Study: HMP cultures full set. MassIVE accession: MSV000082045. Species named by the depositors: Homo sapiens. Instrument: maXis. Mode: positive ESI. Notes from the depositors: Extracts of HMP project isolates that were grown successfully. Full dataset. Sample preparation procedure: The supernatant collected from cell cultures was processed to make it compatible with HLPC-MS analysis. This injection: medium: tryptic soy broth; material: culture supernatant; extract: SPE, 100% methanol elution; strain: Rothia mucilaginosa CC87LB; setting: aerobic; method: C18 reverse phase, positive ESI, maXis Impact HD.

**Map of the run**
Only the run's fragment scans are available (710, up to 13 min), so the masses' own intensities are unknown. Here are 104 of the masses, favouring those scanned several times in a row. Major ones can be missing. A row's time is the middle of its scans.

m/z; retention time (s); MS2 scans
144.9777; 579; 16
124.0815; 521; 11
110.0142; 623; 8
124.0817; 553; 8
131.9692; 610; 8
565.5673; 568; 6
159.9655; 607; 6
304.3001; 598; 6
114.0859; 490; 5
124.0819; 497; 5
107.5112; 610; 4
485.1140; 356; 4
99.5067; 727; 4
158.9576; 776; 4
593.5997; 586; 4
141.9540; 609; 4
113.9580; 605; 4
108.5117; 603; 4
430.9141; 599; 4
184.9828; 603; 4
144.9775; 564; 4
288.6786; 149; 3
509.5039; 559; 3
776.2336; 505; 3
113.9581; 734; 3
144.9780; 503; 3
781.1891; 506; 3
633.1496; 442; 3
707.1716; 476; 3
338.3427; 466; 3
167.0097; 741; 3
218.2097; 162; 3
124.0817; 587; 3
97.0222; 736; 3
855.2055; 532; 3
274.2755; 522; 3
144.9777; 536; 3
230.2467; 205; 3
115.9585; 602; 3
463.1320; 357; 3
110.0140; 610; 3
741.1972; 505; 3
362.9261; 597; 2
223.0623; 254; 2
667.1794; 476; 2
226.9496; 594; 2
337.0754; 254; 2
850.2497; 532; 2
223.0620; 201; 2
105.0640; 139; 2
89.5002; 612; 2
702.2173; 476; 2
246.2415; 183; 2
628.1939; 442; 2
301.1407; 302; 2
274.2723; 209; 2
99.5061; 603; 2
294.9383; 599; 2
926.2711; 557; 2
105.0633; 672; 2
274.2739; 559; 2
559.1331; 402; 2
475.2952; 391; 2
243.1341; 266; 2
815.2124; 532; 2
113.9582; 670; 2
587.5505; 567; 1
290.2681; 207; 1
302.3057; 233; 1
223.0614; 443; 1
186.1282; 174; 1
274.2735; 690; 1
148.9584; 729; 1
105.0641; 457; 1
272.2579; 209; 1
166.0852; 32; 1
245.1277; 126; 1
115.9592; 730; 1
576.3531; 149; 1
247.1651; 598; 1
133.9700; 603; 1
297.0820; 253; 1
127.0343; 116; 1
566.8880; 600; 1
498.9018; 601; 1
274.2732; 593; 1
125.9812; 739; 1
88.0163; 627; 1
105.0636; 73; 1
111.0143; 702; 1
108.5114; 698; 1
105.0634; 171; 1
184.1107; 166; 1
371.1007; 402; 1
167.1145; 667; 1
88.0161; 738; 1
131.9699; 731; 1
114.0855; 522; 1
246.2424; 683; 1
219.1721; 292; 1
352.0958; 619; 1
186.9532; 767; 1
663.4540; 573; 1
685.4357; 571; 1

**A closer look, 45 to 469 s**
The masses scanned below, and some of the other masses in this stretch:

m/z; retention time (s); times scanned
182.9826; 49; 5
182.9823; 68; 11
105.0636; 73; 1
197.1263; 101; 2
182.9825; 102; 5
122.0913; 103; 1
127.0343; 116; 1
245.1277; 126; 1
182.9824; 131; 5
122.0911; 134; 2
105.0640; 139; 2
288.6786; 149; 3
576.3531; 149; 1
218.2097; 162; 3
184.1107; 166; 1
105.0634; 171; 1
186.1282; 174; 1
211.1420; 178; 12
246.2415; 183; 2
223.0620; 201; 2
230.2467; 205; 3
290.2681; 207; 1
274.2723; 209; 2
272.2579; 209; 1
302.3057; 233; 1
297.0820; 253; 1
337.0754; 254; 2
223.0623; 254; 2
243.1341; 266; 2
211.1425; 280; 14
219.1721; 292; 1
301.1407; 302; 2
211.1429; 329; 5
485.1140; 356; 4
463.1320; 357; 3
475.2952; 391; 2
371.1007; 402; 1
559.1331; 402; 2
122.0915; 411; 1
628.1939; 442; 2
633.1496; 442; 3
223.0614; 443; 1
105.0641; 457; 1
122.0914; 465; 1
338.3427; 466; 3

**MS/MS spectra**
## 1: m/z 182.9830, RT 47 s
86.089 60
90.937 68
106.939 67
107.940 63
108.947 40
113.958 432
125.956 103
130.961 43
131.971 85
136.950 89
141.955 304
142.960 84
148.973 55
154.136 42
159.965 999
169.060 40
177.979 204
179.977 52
Reads as inorganic or metal-containing ion.

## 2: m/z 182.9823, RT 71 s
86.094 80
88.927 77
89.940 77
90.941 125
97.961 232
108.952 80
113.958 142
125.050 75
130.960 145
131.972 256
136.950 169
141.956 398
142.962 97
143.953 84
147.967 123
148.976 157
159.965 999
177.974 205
Reads as inorganic or metal-containing ion.

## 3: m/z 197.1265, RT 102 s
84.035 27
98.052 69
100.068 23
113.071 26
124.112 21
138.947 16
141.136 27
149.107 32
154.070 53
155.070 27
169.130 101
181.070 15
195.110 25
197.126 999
Formula: undetermined. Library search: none.

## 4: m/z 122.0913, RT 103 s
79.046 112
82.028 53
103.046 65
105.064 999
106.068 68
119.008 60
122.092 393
Mass differences fit NH3 to 105.064. Formula: undetermined. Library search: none.

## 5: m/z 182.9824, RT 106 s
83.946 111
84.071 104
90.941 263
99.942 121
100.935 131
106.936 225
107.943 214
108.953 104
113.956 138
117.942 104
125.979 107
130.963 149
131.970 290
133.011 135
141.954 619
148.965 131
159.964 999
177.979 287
Reads as inorganic or metal-containing ion. This scan alone may not settle the call.

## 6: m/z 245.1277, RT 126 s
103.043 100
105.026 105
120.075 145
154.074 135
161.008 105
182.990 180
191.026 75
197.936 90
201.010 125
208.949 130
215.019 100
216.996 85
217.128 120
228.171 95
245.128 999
Tentative composition C14H17N2O2+. This scan alone may not settle the call.

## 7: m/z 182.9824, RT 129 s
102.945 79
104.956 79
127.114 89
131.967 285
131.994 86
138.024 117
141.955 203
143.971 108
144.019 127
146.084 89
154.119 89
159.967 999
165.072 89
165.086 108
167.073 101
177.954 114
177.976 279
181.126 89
Reads as inorganic or metal-containing ion. This scan alone may not settle the call.

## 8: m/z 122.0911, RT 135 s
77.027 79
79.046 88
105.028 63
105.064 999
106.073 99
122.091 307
Mass differences fit NH3 to 105.064. Formula: undetermined. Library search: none.

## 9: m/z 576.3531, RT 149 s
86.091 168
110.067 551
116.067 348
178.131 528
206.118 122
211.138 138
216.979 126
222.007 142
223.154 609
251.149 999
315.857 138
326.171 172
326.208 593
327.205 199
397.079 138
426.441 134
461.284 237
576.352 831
Tentative composition C28H46N7O6+.
Ranked candidates for C28H45N7O6 [M+H]+:
  CC(C)CC(NC(=O)C1CCCN1C(=O)C(CC(C)C)NC(=O)C(N)Cc1cnc[nH]1)C(=O)N1CCCC1C(=O)O: 0.20
  CCC(C)C(NC(=O)C1CCCN1C(=O)C(NC(=O)C(N)Cc1cnc[nH]1)C(C)CC)C(=O)N1CCCC1C(=O)O (in silico): 0.04
  something else: 0.76
Fragment ions:
  206.118 C12H16NO2+
  327.205 C20H27N2O2+
  461.284 C23H37N6O4+ (loss of C5H9NO2)
  576.352 C28H46N7O6+ (precursor)

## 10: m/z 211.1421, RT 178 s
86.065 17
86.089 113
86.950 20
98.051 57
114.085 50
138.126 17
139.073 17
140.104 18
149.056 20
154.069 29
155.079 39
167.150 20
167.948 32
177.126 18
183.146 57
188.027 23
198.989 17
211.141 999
Mass differences fit CO to 183.146, C4H8 to 155.079. Formula: undetermined. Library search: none.

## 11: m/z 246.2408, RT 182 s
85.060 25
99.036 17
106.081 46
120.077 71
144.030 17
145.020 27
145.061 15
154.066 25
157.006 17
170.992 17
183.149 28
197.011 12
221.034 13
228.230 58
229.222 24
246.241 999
Tentative composition C14H32NO2+. This scan alone may not settle the call.

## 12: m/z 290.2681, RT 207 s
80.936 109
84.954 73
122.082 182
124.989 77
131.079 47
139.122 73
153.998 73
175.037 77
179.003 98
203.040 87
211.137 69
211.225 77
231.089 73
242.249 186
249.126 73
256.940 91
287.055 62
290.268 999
Tentative composition C16H36NO3+. This scan alone may not settle the call.

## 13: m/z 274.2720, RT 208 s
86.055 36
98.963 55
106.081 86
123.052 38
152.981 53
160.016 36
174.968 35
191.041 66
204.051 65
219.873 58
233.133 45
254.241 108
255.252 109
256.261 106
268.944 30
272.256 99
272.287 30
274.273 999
Tentative composition C16H36NO2+. This scan alone may not settle the call.

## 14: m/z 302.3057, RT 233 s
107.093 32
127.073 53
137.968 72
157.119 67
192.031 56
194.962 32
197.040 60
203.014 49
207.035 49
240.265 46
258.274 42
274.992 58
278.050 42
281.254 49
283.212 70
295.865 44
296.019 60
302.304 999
Tentative composition C18H40NO2+.

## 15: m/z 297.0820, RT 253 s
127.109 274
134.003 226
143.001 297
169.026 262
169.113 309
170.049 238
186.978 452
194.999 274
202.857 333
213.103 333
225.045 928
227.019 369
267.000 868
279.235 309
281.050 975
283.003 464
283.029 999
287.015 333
Reads as siloxane background ion.

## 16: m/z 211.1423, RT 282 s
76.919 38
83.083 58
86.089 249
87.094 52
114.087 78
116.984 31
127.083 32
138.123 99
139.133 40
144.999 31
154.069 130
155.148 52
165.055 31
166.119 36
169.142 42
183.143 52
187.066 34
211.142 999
The ion is C11H19N2O2+. This scan alone may not settle the call.

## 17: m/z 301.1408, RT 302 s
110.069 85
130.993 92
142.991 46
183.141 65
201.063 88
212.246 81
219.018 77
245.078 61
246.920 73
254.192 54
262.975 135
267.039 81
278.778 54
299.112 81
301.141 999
Tentative composition C16H22NaO4+. This scan alone may not settle the call.

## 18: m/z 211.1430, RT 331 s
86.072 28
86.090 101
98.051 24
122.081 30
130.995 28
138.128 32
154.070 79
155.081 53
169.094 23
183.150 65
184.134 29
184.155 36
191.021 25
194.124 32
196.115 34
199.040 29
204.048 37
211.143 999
The ion is C11H19N2O2+. This scan alone may not settle the call.

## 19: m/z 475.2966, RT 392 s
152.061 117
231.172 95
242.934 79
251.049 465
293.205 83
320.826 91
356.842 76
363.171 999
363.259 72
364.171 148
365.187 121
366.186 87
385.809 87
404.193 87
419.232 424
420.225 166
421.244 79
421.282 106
Likely formula C28H43O4P ([M+H]+, ion C28H44O4P+).
Ranked candidates for C28H43O4P [M+H]+:
  CC(C)(C)CC(C)(C)c1ccc(OP(=O)(O)Oc2ccc(C(C)(C)CC(C)(C)C)cc2)cc1: 0.38
  bis(4-octylphenyl) hydrogen phosphate, CCCCCCCCc1ccc(OP(=O)(O)Oc2ccc(CCCCCCCC)cc2)cc1: 0.09
  bis(4-tert-butylphenyl) 2-ethylhexyl phosphate, CCCCC(CC)COP(=O)(Oc1ccc(C(C)(C)C)cc1)Oc1ccc(C(C)(C)C)cc1: 0.05
  bis(2,4-ditert-butylphenyl) hydrogen phosphate, CC(C)(C)c1ccc(OP(=O)(O)Oc2ccc(C(C)(C)C)cc2C(C)(C)C)c(C(C)(C)C)c1: 0.04
  something else: 0.44
Fragment ions:
  152.061 C12H8+•
  363.171 C20H28O4P+ (loss of C8H16)
  365.187 C20H30O4P+ (loss of C8H14)
  419.232 C24H36O4P+ (loss of C4H8)

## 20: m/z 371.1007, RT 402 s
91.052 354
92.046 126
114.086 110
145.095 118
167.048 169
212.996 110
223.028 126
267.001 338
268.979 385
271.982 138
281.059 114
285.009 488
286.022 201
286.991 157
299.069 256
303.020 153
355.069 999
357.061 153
Reads as siloxane background ion. This scan alone may not settle the call.

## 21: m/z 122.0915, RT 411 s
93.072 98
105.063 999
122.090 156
Tentative composition C3H12N3O2+. This scan alone may not settle the call.

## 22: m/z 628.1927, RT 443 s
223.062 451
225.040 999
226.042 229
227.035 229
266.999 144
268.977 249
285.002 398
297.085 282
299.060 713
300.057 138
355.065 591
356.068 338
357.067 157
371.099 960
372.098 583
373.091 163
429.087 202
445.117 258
Reads as siloxane background ion. This scan alone may not settle the call.

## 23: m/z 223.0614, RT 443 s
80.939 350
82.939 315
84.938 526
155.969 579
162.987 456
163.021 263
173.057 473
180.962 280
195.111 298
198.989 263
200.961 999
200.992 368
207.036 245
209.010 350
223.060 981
Tentative composition C11H11O5+. Possibly formed in the source. Some main peaks are unassigned, so the spectrum may be mixed.

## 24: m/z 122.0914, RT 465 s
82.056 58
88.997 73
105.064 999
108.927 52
The ion is C3H12N3O2+. This scan alone may not settle the call.

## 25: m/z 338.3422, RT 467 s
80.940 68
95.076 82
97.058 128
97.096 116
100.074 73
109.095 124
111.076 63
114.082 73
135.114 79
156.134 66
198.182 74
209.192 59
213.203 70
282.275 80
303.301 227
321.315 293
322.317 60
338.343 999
Tentatively the lipid FA 22:1 amide (C22H43NO, [M+H]+).

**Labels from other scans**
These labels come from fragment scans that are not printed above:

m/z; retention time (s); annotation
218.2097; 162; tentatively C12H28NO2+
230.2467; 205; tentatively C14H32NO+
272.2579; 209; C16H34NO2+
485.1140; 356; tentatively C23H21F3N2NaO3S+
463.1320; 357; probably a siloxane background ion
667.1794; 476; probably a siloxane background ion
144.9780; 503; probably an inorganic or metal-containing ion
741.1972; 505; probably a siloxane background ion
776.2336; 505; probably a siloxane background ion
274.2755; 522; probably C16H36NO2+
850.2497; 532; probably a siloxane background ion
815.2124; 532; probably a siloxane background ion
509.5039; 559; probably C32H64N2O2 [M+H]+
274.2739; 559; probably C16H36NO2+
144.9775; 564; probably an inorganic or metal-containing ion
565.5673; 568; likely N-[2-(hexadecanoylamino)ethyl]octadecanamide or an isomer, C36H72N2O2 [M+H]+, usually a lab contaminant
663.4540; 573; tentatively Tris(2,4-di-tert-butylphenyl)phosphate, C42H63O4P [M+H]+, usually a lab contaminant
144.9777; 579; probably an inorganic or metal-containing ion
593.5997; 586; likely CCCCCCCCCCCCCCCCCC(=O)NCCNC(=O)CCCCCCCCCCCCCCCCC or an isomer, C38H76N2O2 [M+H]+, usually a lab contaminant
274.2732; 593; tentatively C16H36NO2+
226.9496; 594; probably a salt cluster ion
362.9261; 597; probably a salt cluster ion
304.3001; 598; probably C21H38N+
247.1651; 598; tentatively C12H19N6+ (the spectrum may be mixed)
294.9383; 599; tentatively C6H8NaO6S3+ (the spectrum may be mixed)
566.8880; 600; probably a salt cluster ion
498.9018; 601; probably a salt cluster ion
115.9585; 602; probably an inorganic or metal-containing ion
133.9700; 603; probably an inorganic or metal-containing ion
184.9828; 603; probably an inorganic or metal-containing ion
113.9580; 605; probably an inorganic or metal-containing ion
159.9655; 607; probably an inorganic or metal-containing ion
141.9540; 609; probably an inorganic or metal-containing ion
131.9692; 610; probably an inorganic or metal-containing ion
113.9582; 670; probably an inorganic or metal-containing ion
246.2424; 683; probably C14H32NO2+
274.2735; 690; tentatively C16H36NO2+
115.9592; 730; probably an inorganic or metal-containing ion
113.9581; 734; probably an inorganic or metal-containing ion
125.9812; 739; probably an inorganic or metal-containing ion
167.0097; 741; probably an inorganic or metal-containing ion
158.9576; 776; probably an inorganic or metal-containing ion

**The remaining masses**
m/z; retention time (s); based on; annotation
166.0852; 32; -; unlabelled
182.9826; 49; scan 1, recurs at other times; probably an inorganic or metal-containing ion (perhaps background, or a peak's tail)
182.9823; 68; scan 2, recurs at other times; probably an inorganic or metal-containing ion (perhaps background, or a peak's tail)
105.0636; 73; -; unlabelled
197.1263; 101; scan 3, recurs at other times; unlabelled (perhaps background, or a peak's tail)
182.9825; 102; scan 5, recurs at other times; probably an inorganic or metal-containing ion (perhaps background, or a peak's tail)
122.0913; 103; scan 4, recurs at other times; unlabelled (perhaps background, or a peak's tail)
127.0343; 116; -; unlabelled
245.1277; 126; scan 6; tentatively C14H17N2O2+
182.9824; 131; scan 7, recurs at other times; probably an inorganic or metal-containing ion (perhaps background, or a peak's tail)
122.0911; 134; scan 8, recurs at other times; unlabelled (perhaps background, or a peak's tail)
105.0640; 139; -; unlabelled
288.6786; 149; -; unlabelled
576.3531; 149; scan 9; tentatively C28H46N7O6+
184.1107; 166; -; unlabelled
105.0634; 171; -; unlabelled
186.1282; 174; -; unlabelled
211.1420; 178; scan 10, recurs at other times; unlabelled (perhaps background, or a peak's tail)
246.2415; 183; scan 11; tentatively C14H32NO2+
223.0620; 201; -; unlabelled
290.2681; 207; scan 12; tentatively C16H36NO3+
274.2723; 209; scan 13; tentatively C16H36NO2+
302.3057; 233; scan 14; tentatively C18H40NO2+
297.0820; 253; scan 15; probably a siloxane background ion
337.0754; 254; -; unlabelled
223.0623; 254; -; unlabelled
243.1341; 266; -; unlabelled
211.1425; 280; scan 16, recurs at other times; probably C11H19N2O2+ (perhaps background, or a peak's tail)
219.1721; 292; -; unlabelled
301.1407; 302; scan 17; tentatively C16H22NaO4+
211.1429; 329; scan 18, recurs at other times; probably C11H19N2O2+ (perhaps background, or a peak's tail)
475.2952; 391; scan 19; probably C28H43O4P [M+H]+
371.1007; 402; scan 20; probably a siloxane background ion
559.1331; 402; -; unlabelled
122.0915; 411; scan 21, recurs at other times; tentatively C3H12N3O2+ (perhaps background, or a peak's tail)
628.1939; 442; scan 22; probably a siloxane background ion
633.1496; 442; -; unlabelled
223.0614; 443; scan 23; tentatively C11H11O5+ (the spectrum may be mixed)
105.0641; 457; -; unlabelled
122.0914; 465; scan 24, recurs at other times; probably C3H12N3O2+ (perhaps background, or a peak's tail)
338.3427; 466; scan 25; tentatively FA 22:1 amide, C22H43NO [M+H]+, usually a lab contaminant
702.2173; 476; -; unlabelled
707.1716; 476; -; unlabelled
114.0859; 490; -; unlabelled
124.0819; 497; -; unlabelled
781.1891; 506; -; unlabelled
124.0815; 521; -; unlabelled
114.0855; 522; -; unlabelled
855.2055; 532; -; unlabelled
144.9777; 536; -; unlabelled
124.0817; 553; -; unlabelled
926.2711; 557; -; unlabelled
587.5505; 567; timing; probably [M+Na]+ of the molecule that gives 565.5673 (likely N-[2-(hexadecanoylamino)ethyl]octadecanamide or an isomer), usually a lab contaminant
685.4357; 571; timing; probably [M+Na]+ of the molecule that gives 663.4540 (tentatively Tris(2,4-di-tert-butylphenyl)phosphate), usually a lab contaminant
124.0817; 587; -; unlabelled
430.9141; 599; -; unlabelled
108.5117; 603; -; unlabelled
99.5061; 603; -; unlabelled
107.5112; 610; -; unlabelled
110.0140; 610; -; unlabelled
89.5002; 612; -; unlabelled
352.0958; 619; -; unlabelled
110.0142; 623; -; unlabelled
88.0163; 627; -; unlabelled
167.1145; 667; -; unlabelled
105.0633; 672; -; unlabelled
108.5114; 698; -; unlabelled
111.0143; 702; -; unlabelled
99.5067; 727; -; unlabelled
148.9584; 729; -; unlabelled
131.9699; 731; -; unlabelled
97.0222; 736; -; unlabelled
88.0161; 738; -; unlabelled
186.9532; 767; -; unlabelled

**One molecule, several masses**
- At 568 s, 2 masses probably come from one molecule, likely N-[2-(hexadecanoylamino)ethyl]octadecanamide or an isomer (C36H72N2O2), usually a lab contaminant: 565.5673 [M+H]+ and 587.5505 [M+Na]+.
- At 573 s, 2 masses probably come from one molecule, tentatively Tris(2,4-di-tert-butylphenyl)phosphate (C42H63O4P), usually a lab contaminant: 663.4540 [M+H]+ and 685.4357 [M+Na]+.